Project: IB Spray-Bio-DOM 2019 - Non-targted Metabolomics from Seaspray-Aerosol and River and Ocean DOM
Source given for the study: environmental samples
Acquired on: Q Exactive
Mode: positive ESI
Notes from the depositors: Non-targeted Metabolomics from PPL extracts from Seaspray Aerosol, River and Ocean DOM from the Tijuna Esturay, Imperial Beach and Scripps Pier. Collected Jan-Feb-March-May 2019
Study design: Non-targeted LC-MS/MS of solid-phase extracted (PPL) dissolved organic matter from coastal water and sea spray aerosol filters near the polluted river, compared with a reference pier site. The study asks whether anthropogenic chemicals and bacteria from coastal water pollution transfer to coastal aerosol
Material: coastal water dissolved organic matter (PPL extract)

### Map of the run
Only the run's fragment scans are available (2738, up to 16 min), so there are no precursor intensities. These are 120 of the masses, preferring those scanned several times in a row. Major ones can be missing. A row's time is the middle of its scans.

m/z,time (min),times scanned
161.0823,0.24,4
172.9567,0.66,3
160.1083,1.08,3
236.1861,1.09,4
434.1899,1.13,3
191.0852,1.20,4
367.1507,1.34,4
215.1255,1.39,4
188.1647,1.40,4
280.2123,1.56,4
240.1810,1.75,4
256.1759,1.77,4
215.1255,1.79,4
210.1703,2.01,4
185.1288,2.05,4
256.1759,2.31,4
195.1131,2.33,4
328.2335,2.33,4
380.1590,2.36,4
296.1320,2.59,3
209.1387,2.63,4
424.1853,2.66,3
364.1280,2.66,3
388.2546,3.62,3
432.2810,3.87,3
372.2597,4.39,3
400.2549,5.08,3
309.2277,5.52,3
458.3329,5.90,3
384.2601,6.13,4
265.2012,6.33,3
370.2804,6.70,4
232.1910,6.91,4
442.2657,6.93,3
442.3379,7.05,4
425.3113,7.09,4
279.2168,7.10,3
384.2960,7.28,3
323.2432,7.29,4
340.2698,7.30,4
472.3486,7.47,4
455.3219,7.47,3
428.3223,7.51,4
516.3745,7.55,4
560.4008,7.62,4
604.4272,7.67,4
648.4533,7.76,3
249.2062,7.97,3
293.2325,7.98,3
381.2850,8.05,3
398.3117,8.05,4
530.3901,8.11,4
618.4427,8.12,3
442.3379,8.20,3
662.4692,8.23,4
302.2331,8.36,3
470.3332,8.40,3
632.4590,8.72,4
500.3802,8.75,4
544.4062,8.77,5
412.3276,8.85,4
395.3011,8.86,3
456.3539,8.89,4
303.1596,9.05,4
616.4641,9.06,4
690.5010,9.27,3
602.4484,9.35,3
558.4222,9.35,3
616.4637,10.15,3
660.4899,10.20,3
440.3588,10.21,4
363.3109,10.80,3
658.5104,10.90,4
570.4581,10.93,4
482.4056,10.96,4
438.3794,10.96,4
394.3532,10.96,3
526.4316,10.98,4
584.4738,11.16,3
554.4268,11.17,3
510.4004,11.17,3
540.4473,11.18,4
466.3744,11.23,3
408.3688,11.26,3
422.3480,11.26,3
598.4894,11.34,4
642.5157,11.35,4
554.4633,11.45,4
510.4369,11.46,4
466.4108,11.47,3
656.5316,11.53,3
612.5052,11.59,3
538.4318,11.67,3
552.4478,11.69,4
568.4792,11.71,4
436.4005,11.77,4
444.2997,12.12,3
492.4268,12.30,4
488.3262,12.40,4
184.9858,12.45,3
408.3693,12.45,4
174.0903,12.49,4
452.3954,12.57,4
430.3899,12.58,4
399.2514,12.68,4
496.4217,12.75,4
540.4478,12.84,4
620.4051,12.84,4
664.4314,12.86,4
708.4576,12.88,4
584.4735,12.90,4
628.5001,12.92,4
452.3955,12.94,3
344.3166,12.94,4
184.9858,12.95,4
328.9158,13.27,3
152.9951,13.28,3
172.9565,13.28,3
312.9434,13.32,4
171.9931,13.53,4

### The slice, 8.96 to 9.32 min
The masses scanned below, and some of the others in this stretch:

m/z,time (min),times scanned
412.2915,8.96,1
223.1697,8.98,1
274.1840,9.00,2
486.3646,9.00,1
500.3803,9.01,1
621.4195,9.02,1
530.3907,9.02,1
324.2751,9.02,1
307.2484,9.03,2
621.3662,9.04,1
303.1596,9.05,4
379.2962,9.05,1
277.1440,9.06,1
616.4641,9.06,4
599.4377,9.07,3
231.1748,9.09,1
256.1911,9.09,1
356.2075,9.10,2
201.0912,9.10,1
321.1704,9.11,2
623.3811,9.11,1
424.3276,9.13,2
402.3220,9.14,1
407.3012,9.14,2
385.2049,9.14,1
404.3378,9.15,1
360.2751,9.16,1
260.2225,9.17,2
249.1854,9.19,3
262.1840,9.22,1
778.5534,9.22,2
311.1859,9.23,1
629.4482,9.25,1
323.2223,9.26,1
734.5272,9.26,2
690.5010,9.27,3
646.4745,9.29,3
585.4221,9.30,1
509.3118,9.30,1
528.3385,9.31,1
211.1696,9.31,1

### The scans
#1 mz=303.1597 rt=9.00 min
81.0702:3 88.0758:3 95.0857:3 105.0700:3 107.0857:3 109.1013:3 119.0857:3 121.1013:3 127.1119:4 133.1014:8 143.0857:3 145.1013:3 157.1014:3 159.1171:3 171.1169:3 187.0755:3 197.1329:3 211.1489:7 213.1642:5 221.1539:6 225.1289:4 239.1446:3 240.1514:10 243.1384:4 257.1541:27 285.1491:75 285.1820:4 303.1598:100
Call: Composition C18H23O4+; not identified further. Confidence 0.99.
Peak formulas, by exact mass:
  303.1598 C18H23O4+ (precursor)
  285.1491 C18H21O3+ (H2O lost)
  257.1541 C17H21O2+ (CH2O2 lost)
  243.1384 C16H19O2+ (C2H4O2 lost)
  240.1514 C17H20O+•
  221.1539 C14H21O2+ (C4H2O2 lost)
  213.1642 C16H21+ (C2H2O4 lost)
  211.1489 C16H19+ (C2H4O4 lost)
  197.1329 C15H17+
  157.1014 C12H13+
  145.1013 C11H13+
  143.0857 C11H11+
  127.1119 C8H15O+
  119.0857 C9H11+
  109.1013 C8H13+
  95.0857 C7H11+
  81.0702 C6H9+

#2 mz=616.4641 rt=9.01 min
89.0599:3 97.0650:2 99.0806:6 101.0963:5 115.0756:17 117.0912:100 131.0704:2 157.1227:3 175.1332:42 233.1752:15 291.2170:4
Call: [M+NH4]+ of C30H62O11: PPG (10), CC(O)COC(C)COC(C)COC(C)COC(C)COC(C)COC(C)COC(C)COC(C)COC(C)CO, or an isomer much like it. Confidence 0.95. Likely class: Organooxygen compounds.
Ranked candidates for C30H62O11 [M+NH4]+:
  PPG (10), CC(O)COC(C)COC(C)COC(C)COC(C)COC(C)COC(C)COC(C)COC(C)COC(C)CO 0.48
  CC(O)COC(C)COC(C)COC(C)COC(C)COCC(C)OCC(C)OCC(C)OCC(C)OCC(C)O 0.10
  something else 0.42
Peak formulas, by exact mass:
  233.1752 C12H25O4+
  175.1332 C9H19O3+
  117.0912 C6H13O2+
  115.0756 C6H11O2+
  101.0963 C6H13O+
  99.0806 C6H11O+

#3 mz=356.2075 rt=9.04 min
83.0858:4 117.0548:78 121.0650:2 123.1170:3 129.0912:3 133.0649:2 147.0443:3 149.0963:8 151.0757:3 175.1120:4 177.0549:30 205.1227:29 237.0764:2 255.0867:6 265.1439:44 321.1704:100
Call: Composition C18H30NO6+; not identified further. Confidence 1.00.
Peak formulas, by exact mass:
  321.1704 C18H25O5+ (H2O + NH3 lost)
  265.1439 C15H21O4+ (C3H9NO2 lost)
  255.0867 C12H15O6+
  205.1227 C13H17O2+
  177.0549 C10H9O3+
  175.1120 C12H15O+
  149.0963 C10H13O+
  117.0548 C5H9O3+
  83.0858 C6H11+

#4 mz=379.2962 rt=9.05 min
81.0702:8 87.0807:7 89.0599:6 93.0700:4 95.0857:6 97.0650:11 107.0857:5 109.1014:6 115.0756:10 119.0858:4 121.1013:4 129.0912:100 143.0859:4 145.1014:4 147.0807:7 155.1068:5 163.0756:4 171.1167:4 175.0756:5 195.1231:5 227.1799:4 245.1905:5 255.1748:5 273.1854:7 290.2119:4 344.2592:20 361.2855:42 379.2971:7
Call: Tentative composition C22H39N2O3+. Confidence 0.84.
Peak formulas, by exact mass:
  379.2971 C22H39N2O3+ (precursor)
  361.2855 C22H37N2O2+ (H2O lost)
  344.2592 C22H34NO2+ (H2O + NH3 lost)
  245.1905 C17H25O+
  175.0756 C11H11O2+
  163.0756 C10H11O2+
  155.1068 C9H15O2+
  147.0807 C10H11O+
  143.0859 C11H11+
  129.0912 C7H13O2+
  119.0858 C9H11+
  115.0756 C6H11O2+
  109.1014 C8H13+
  107.0857 C8H11+
  97.0650 C6H9O+
  95.0857 C7H11+
  93.0700 C7H9+
  87.0807 C5H11O+
  81.0702 C6H9+

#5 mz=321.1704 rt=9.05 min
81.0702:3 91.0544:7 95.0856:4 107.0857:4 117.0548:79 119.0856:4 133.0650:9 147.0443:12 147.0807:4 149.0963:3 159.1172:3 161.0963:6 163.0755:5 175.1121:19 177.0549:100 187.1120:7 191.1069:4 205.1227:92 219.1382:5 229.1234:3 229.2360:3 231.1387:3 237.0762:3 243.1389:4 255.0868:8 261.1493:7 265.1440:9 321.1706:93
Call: Composition C18H25O5+; not identified further. Confidence 0.93.
Peak formulas, by exact mass:
  321.1706 C18H25O5+ (precursor)
  265.1440 C15H21O4+ (C3H4O lost)
  261.1493 C16H21O3+ (C2H4O2 lost)
  219.1382 C14H19O2+
  205.1227 C13H17O2+
  187.1120 C13H15O+
  177.0549 C10H9O3+
  175.1121 C12H15O+
  163.0755 C10H11O2+
  161.0963 C11H13O+
  147.0443 C9H7O2+
  133.0650 C9H9O+
  117.0548 C5H9O3+
  107.0857 C8H11+
  95.0856 C7H11+
  91.0544 C7H7+

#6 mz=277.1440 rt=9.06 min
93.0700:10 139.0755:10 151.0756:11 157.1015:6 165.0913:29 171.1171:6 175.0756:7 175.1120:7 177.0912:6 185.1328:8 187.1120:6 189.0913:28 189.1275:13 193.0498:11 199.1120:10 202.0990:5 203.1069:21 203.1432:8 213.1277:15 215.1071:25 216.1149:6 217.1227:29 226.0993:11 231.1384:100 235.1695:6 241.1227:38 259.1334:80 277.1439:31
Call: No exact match. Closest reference: artemisinin, CC1CCC2C(C)C(=O)OC3OC4(C)CCC1C32OO4 ([M+H-H2O]+ 265.1434), shifted by +12.0000 (+C). That gives C16H21O4+. The formula is firmer than the structure.
Peak formulas, by exact mass:
  277.1439 C16H21O4+ (precursor)
  259.1334 C16H19O3+ (H2O lost)
  241.1227 C16H17O2+ (2 H2O lost)
  231.1384 C15H19O2+ (CH2O2 lost)
  217.1227 C14H17O2+ (C2H4O2 lost)
  213.1277 C15H17O+ (CH2O2 + H2O lost)
  203.1432 C14H19O+ (C2H2O3 lost)
  203.1069 C13H15O2+ (C3H6O2 lost)
  199.1120 C14H15O+ (C2H6O3 lost)
  189.1275 C13H17O+ (C3H4O3 lost)
  189.0913 C12H13O2+ (C4H8O2 lost)
  187.1120 C13H15O+ (C3H6O3 lost)
  185.1328 C14H17+ (C2H4O4 lost)
  177.0912 C11H13O2+
  175.1120 C12H15O+
  171.1171 C13H15+
  165.0913 C10H13O2+
  157.1015 C12H13+
  151.0756 C9H11O2+
  93.0700 C7H9+

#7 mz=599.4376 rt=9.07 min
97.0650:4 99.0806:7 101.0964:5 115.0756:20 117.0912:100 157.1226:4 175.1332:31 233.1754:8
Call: Appears at about the same time as scan 2, and together they fit one molecule, C30H62O11, as [M+NH4]+ there and [M+H]+ here. Tentatively PPG (10), CC(O)COC(C)COC(C)COC(C)COC(C)COC(C)COC(C)COC(C)COC(C)COC(C)CO (C30H62O11, [M+H]+). Confidence 0.51. Likely class: Organooxygen compounds.
Ranked candidates for C30H62O11 [M+H]+:
  PPG (10), CC(O)COC(C)COC(C)COC(C)COC(C)COC(C)COC(C)COC(C)COC(C)COC(C)CO 0.51
  CC(O)COC(C)COC(C)COC(C)COC(C)COCC(C)OCC(C)OCC(C)OCC(C)OCC(C)O 0.09
  something else 0.40
Peak formulas, by exact mass:
  233.1754 C12H25O4+
  175.1332 C9H19O3+
  117.0912 C6H13O2+
  115.0756 C6H11O2+
  101.0964 C6H13O+
  99.0806 C6H11O+

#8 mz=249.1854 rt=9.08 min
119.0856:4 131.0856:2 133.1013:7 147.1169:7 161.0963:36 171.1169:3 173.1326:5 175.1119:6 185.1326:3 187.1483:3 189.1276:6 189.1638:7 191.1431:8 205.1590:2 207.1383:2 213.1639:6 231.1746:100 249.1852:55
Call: Ion C16H25O2+, likely [M+H]+ of C16H24O2; structure open. Confidence 0.98.
Ranked candidates for C16H24O2 [M+H]+:
  CC1=C2CC3CC(CO)C(C)C2(CC1=O)C3(C)C 0.13
  CCCC1CCC2=C(CCC3(C)C2=CCC3O)O1 0.08
  CC1(C)CCCC2(C)C1=CC(=O)C1(C)OCCC21 0.04
  something else 0.75
Peak formulas, by exact mass:
  249.1852 C16H25O2+ (precursor)
  231.1746 C16H23O+ (H2O lost)
  213.1639 C16H21+ (2 H2O lost)
  191.1431 C13H19O+ (C3H6O lost)
  189.1638 C14H21+ (C2H4O2 lost)
  189.1276 C13H17O+ (C3H8O lost)
  175.1119 C12H15O+ (C4H10O lost)
  173.1326 C13H17+ (C3H8O2 lost)
  161.0963 C11H13O+ (C5H12O lost)
  147.1169 C11H15+
  119.0856 C9H11+

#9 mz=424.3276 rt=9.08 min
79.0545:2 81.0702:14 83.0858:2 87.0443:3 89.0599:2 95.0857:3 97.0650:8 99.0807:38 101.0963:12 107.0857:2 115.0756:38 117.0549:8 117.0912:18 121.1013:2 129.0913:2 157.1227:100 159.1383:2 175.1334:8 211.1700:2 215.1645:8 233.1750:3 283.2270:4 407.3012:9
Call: Tentatively C=CCOCC(C)OCC(C)OCC(C)OCC(C)OCC(C)OCC(C)O (C21H42O7, [M+NH4]+). Confidence 0.62. Likely class: Organooxygen compounds.
Ranked candidates for C21H42O7 [M+NH4]+:
  C=CCOCC(C)OCC(C)OCC(C)OCC(C)OCC(C)OCC(C)O 0.62
  something else 0.38
Peak formulas, by exact mass:
  407.3012 C21H43O7+ (NH3 lost)
  215.1645 C12H23O3+
  175.1334 C9H19O3+
  157.1227 C9H17O2+
  117.0912 C6H13O2+
  117.0549 C5H9O3+
  115.0756 C6H11O2+
  101.0963 C6H13O+
  99.0807 C6H11O+
  97.0650 C6H9O+
  81.0702 C6H9+

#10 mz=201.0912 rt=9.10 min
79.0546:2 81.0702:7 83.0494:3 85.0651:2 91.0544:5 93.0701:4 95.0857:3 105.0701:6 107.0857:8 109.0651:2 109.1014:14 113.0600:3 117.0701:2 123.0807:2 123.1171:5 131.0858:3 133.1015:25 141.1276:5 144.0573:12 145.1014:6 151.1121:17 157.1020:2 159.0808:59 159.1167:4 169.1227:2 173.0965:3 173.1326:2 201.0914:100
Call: Composition C13H13O2+; not identified further. Confidence 1.00. Likely class: Naphthalenes.
Peak formulas, by exact mass:
  201.0914 C13H13O2+ (precursor)
  173.0965 C12H13O+ (CO lost)
  159.0808 C11H11O+ (C2H2O lost)
  145.1014 C11H13+ (C2O2 lost)
  144.0573 C10H8O+•
  131.0858 C10H11+ (C3H2O2 lost)
  113.0600 C6H9O2+ (C7H4 lost)
  105.0701 C8H9+ (C5H4O2 lost)
  93.0701 C7H9+
  91.0544 C7H7+
  83.0494 C5H7O+
  81.0702 C6H9+

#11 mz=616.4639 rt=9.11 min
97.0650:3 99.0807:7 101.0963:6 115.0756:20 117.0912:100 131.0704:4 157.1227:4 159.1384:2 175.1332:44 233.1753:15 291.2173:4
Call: [M+NH4]+ of C30H62O11: PPG (10), CC(O)COC(C)COC(C)COC(C)COC(C)COC(C)COC(C)COC(C)COC(C)COC(C)CO, or an isomer much like it. Confidence 0.95. Likely class: Organooxygen compounds.
Ranked candidates for C30H62O11 [M+NH4]+:
  PPG (10), CC(O)COC(C)COC(C)COC(C)COC(C)COC(C)COC(C)COC(C)COC(C)COC(C)CO 0.48
  CC(O)COC(C)COC(C)COC(C)COC(C)COCC(C)OCC(C)OCC(C)OCC(C)OCC(C)O 0.10
  something else 0.42
Peak formulas, by exact mass:
  291.2173 C15H31O5+
  233.1753 C12H25O4+
  175.1332 C9H19O3+
  157.1227 C9H17O2+
  117.0912 C6H13O2+
  115.0756 C6H11O2+
  101.0963 C6H13O+
  99.0807 C6H11O+

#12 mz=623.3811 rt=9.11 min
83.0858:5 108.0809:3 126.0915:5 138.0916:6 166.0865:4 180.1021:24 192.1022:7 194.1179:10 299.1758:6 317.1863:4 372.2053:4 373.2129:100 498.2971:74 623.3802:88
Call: Ion C35H51N4O6+, likely [M+H]+ of C35H50N4O6; structure open. Confidence 0.87. Likely class: Tetrapyrroles and derivatives.
Peak formulas, by exact mass:
  623.3802 C35H51N4O6+ (precursor)
  498.2971 C28H40N3O5+
  373.2129 C21H29N2O4+
  317.1863 C18H25N2O3+
  299.1758 C18H23N2O2+
  194.1179 C11H16NO2+
  192.1022 C11H14NO2+
  180.1021 C10H14NO2+
  166.0865 C9H12NO2+
  138.0916 C8H12NO+
  126.0915 C7H12NO+
  83.0858 C6H11+

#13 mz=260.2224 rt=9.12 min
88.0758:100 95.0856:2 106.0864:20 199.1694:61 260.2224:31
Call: Ion C14H30NO3+, likely [M+H]+ of C14H29NO3; structure open. Confidence 1.00. Likely class: Fatty Acyls.
Peak formulas, by exact mass:
  260.2224 C14H30NO3+ (precursor)
  199.1694 C12H23O2+ (C2H7NO lost)
  106.0864 C4H12NO2+
  88.0758 C4H10NO+

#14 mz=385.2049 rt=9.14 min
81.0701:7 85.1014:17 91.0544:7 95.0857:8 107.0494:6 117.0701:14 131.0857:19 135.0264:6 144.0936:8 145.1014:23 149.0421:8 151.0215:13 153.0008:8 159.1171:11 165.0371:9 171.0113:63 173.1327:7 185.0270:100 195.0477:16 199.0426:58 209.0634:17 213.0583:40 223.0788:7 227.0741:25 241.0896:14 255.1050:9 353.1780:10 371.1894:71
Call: Ion C20H33O5S+, likely [M+H]+ of C20H32O5S; structure open. Confidence 1.00.
Peak formulas, by exact mass:
  371.1894 C19H31O5S+ (CH2 lost)
  353.1780 C19H29O4S+ (CH4O lost)
  255.1050 C13H19O3S+
  241.0896 C12H17O3S+
  227.0741 C11H15O3S+
  223.0788 C12H15O2S+
  213.0583 C10H13O3S+
  209.0634 C11H13O2S+
  199.0426 C9H11O3S+
  195.0477 C10H11O2S+
  185.0270 C8H9O3S+
  173.1327 C13H17+
  171.0113 C7H7O3S+
  165.0371 C9H9OS+
  159.1171 C12H15+
  153.0008 C7H5O2S+
  151.0215 C8H7OS+
  149.0421 C9H9S+
  145.1014 C11H13+
  135.0264 C8H7S+
  131.0857 C10H11+
  117.0701 C9H9+
  107.0494 C7H7O+
  95.0857 C7H11+
  91.0544 C7H7+
  85.1014 C6H13+
  81.0701 C6H9+

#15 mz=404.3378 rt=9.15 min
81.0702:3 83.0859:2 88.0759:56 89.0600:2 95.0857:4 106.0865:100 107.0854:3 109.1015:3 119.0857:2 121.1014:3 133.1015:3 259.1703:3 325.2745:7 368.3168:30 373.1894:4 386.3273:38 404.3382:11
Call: Ion C22H46NO5+, likely [M+H]+ of C22H45NO5; structure open. Confidence 0.97. Likely class: Fatty Acyls.
Ranked candidates for C22H45NO5 [M+H]+:
  CCCCCCCCC(O)C(O)CCCCCCCC(=O)N(CCO)CCO (in silico) 0.15
  something else 0.85
Peak formulas, by exact mass:
  404.3382 C22H46NO5+ (precursor)
  386.3273 C22H44NO4+ (H2O lost)
  368.3168 C22H42NO3+ (2 H2O lost)
  325.2745 C20H37O3+
  106.0865 C4H12NO2+
  95.0857 C7H11+
  88.0759 C4H10NO+

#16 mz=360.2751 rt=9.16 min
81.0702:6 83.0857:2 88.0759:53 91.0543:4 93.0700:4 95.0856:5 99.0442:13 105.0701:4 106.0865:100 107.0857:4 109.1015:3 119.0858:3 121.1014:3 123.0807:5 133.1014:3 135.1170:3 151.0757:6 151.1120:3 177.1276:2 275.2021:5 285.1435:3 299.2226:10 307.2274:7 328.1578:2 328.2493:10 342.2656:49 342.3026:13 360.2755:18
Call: Ion C19H38NO5+, likely [M+H]+ of C19H37NO5; structure open. Confidence 0.87.
Peak formulas, by exact mass:
  360.2755 C19H38NO5+ (precursor)
  328.2493 C18H34NO4+ (CH4O lost)
  307.2274 C19H31O3+ (2 H2O + NH3 lost)
  299.2226 C17H31O4+ (C2H7NO lost)
  151.0757 C9H11O2+
  123.0807 C8H11O+
  106.0865 C4H12NO2+
  99.0442 C5H7O2+
  95.0856 C7H11+
  88.0759 C4H10NO+
  81.0702 C6H9+

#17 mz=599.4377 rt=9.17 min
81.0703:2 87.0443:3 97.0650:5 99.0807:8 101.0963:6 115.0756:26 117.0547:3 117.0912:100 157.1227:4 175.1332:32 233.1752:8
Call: Elutes with scan 2, and the two masses fit one molecule, C30H62O11, as [M+NH4]+ there and [M+H]+ here. Tentatively PPG (10), CC(O)COC(C)COC(C)COC(C)COC(C)COC(C)COC(C)COC(C)COC(C)COC(C)CO (C30H62O11, [M+H]+). Confidence 0.51. Likely class: Organooxygen compounds.
Ranked candidates for C30H62O11 [M+H]+:
  PPG (10), CC(O)COC(C)COC(C)COC(C)COC(C)COC(C)COC(C)COC(C)COC(C)COC(C)CO 0.51
  CC(O)COC(C)COC(C)COC(C)COC(C)COCC(C)OCC(C)OCC(C)OCC(C)OCC(C)O 0.09
  something else 0.40
Peak formulas, by exact mass:
  233.1752 C12H25O4+
  175.1332 C9H19O3+
  117.0912 C6H13O2+
  115.0756 C6H11O2+
  101.0963 C6H13O+
  99.0807 C6H11O+
  97.0650 C6H9O+

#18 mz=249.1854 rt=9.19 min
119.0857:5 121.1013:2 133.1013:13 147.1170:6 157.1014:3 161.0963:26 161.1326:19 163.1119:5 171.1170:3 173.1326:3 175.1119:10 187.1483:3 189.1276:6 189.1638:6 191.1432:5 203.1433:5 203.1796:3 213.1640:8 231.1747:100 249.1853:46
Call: Ion C16H25O2+, likely [M+H]+ of C16H24O2; structure open. Confidence 0.84.
Peak formulas, by exact mass:
  249.1853 C16H25O2+ (precursor)
  231.1747 C16H23O+ (H2O lost)
  213.1640 C16H21+ (2 H2O lost)
  203.1433 C14H19O+ (C2H6O lost)
  191.1432 C13H19O+ (C3H6O lost)
  189.1638 C14H21+ (C2H4O2 lost)
  189.1276 C13H17O+ (C3H8O lost)
  175.1119 C12H15O+ (C4H10O lost)
  163.1119 C11H15O+ (C5H10O lost)
  161.1326 C12H17+ (C4H8O2 lost)
  161.0963 C11H13O+ (C5H12O lost)
  147.1170 C11H15+
  119.0857 C9H11+

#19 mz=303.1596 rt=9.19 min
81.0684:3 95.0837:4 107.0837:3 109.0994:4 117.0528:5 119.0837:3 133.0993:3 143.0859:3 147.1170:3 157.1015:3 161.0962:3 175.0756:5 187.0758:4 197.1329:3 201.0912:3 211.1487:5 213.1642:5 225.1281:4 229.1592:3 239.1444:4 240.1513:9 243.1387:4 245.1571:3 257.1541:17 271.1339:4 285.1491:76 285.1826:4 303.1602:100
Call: Composition C18H23O4+; not identified further. Confidence 0.99.
Peak formulas, by exact mass:
  303.1602 C18H23O4+ (precursor)
  285.1491 C18H21O3+ (H2O lost)
  271.1339 C17H19O3+ (CH4O lost)
  257.1541 C17H21O2+ (CH2O2 lost)
  243.1387 C16H19O2+ (C2H4O2 lost)
  240.1513 C17H20O+•
  239.1444 C17H19O+ (CH2O2 + H2O lost)
  229.1592 C16H21O+ (C2H2O3 lost)
  225.1281 C16H17O+ (C2H6O3 lost)
  213.1642 C16H21+ (C2H2O4 lost)
  211.1487 C16H19+ (C2H4O4 lost)
  187.0758 C12H11O2+
  175.0756 C11H11O2+
  161.0962 C11H13O+
  157.1015 C12H13+
  143.0859 C11H11+

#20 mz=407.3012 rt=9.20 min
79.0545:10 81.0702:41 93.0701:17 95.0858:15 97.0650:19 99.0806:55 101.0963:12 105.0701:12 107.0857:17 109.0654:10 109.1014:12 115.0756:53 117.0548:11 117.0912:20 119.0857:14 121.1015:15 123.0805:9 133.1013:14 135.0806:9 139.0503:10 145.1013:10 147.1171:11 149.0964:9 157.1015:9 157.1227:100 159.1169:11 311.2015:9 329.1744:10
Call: Appears at about the same time as scan 9, and together they fit one molecule, C21H42O7, as [M+NH4]+ there and [M+H]+ here. That would make the ion C21H43O7+.
Ranked candidates for C21H42O7 [M+H]+:
  C=CCOCC(C)OCC(C)OCC(C)OCC(C)OCC(C)OCC(C)O 0.46
  something else 0.54
Peak formulas, by exact mass:
  159.1169 C12H15+
  157.1227 C9H17O2+
  157.1015 C12H13+
  149.0964 C10H13O+
  147.1171 C11H15+
  145.1013 C11H13+
  135.0806 C9H11O+
  123.0805 C8H11O+
  121.1015 C9H13+
  119.0857 C9H11+
  117.0912 C6H13O2+
  117.0548 C5H9O3+
  115.0756 C6H11O2+
  109.1014 C8H13+
  109.0654 C7H9O+
  107.0857 C8H11+
  105.0701 C8H9+
  101.0963 C6H13O+
  99.0806 C6H11O+
  97.0650 C6H9O+
  95.0858 C7H11+
  93.0701 C7H9+
  81.0702 C6H9+
  79.0545 C6H7+

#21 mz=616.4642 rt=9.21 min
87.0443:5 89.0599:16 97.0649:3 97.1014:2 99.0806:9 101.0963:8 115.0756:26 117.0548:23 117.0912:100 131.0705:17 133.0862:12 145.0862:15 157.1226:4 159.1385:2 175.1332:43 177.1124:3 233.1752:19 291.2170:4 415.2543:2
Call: [M+NH4]+ of C30H62O11: PPG (10), CC(O)COC(C)COC(C)COC(C)COC(C)COC(C)COC(C)COC(C)COC(C)COC(C)CO, or an isomer much like it. Confidence 0.91. Likely class: Organooxygen compounds.
Ranked candidates for C30H62O11 [M+NH4]+:
  PPG (10), CC(O)COC(C)COC(C)COC(C)COC(C)COC(C)COC(C)COC(C)COC(C)COC(C)CO 0.46
  CC(O)COC(C)COC(C)COC(C)COC(C)COCC(C)OCC(C)OCC(C)OCC(C)OCC(C)O 0.10
  something else 0.44
Peak formulas, by exact mass:
  291.2170 C15H31O5+
  233.1752 C12H25O4+
  175.1332 C9H19O3+
  145.0862 C7H13O3+
  131.0705 C6H11O3+
  117.0912 C6H13O2+
  117.0548 C5H9O3+
  115.0756 C6H11O2+
  101.0963 C6H13O+
  99.0806 C6H11O+
  89.0599 C4H9O2+
  87.0443 C4H7O2+

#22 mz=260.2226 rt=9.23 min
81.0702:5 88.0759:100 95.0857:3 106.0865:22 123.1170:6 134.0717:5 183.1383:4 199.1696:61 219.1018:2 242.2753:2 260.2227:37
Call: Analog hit: Lauryl diethanolamide | CCCCCCCCCCCC(=O)N(CCO)CCO | [M+H]+ | delta -28.0313 | -C2H4. Ion C14H30NO3+, neutral C14H29NO3. The link is tentative.
Peak formulas, by exact mass:
  260.2227 C14H30NO3+ (precursor)
  199.1696 C12H23O2+ (C2H7NO lost)
  123.1170 C9H15+
  106.0865 C4H12NO2+
  95.0857 C7H11+
  88.0759 C4H10NO+
  81.0702 C6H9+

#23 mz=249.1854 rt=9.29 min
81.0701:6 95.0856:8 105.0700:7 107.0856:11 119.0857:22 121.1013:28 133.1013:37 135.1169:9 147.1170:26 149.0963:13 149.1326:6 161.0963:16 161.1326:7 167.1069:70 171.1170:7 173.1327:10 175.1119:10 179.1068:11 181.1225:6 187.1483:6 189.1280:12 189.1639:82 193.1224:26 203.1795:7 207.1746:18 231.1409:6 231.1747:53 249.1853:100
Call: Ion C16H25O2+, likely [M+H]+ of C16H24O2; structure open. Confidence 0.90.
Peak formulas, by exact mass:
  249.1853 C16H25O2+ (precursor)
  231.1747 C16H23O+ (H2O lost)
  207.1746 C14H23O+ (C2H2O lost)
  203.1795 C15H23+ (CH2O2 lost)
  193.1224 C12H17O2+ (C4H8 lost)
  189.1639 C14H21+ (C2H4O2 lost)
  189.1280 C13H17O+ (C3H8O lost)
  187.1483 C14H19+ (C2H6O2 lost)
  181.1225 C11H17O2+ (C5H8 lost)
  179.1068 C11H15O2+ (C5H10 lost)
  175.1119 C12H15O+ (C4H10O lost)
  173.1327 C13H17+ (C3H8O2 lost)
  171.1170 C13H15+
  167.1069 C10H15O2+ (C6H10 lost)
  161.1326 C12H17+ (C4H8O2 lost)
  161.0963 C11H13O+ (C5H12O lost)
  149.1326 C11H17+
  149.0963 C10H13O+
  147.1170 C11H15+
  135.1169 C10H15+
  121.1013 C9H13+
  119.0857 C9H11+
  107.0856 C8H11+
  105.0700 C8H9+
  95.0856 C7H11+
  81.0701 C6H9+

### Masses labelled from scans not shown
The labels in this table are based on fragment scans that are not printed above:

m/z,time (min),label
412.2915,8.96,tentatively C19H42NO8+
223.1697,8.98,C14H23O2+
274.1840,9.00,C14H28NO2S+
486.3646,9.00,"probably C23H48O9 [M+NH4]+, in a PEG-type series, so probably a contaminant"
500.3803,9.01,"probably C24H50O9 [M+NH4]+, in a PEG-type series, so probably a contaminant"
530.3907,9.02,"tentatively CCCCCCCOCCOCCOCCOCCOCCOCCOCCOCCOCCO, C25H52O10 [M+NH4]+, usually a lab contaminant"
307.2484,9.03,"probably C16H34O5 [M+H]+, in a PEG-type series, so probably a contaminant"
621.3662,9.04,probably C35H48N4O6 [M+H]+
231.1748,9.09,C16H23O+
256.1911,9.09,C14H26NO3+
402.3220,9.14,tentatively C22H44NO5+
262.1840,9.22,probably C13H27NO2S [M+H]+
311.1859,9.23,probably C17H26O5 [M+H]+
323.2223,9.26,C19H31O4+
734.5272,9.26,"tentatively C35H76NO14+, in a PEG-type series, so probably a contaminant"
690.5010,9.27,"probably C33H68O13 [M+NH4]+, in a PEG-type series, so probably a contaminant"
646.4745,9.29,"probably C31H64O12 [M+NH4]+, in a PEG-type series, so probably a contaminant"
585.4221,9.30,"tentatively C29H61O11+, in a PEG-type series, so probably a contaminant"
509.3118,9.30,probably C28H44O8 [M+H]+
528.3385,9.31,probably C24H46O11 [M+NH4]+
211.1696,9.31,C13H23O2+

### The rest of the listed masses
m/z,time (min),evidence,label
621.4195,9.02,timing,"probably [M+Na]+ of the molecule that gives 616.4641 (PPG (10) or an isomer), usually a lab contaminant"
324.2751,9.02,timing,"probably [M+NH4]+ of the molecule that gives 307.2484 (C16H34O5), in a PEG-type series, so probably a contaminant"
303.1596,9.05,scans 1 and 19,C18H23O4+
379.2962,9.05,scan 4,tentatively C22H39N2O3+
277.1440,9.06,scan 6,C16H21O4+
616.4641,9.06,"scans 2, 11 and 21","PPG (10) or an isomer, C30H62O11 [M+NH4]+, usually a lab contaminant"
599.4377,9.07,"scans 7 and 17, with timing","probably [M+H]+ of the molecule that gives 616.4641 (PPG (10) or an isomer), usually a lab contaminant"
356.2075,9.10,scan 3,C18H30NO6+
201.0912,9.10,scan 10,C13H13O2+
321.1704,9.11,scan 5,C18H25O5+
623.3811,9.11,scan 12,probably C35H50N4O6 [M+H]+
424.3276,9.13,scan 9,"tentatively C=CCOCC(C)OCC(C)OCC(C)OCC(C)OCC(C)OCC(C)O, C21H42O7 [M+NH4]+, usually a lab contaminant"
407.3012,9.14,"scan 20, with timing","probably [M+H]+ of the molecule that gives 424.3276 (tentatively C=CCOCC(C)OCC(C)OCC(C)OCC(C)OCC(C)OCC(C)O), usually a lab contaminant"
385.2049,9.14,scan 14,probably C20H32O5S [M+H]+
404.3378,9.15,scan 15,probably C22H45NO5 [M+H]+
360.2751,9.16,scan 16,probably C19H37NO5 [M+H]+
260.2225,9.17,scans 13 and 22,probably C14H29NO3 [M+H]+
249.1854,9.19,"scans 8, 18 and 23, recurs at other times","probably C16H24O2 [M+H]+ (perhaps background, or a peak's tail)"
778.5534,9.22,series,"probably a PEG-type polymer or detergent, in a series with steps of C2H4O"
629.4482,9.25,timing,"probably [M+H]+ of the molecule that gives 646.4745 (C31H64O12), in a PEG-type series, so probably a contaminant"

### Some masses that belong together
- At 9.03 min, 2 masses probably come from one molecule, C16H34O5, in a PEG-type series, so probably a contaminant: 307.2484 [M+H]+ and 324.2751 [M+NH4]+.
- At 9.06 min, 3 masses probably come from one molecule, PPG (10) or an isomer (C30H62O11), usually a lab contaminant: 616.4641 [M+NH4]+, 599.4377 [M+H]+ and 621.4195 [M+Na]+.
- At 9.13 min, 2 masses probably come from one molecule, tentatively C=CCOCC(C)OCC(C)OCC(C)OCC(C)OCC(C)OCC(C)O (C21H42O7), usually a lab contaminant: 424.3276 [M+NH4]+ and 407.3012 [M+H]+.
- At 9.29 min, 2 masses probably come from one molecule, C31H64O12, in a PEG-type series, so probably a contaminant: 646.4745 [M+NH4]+ and 629.4482 [M+H]+.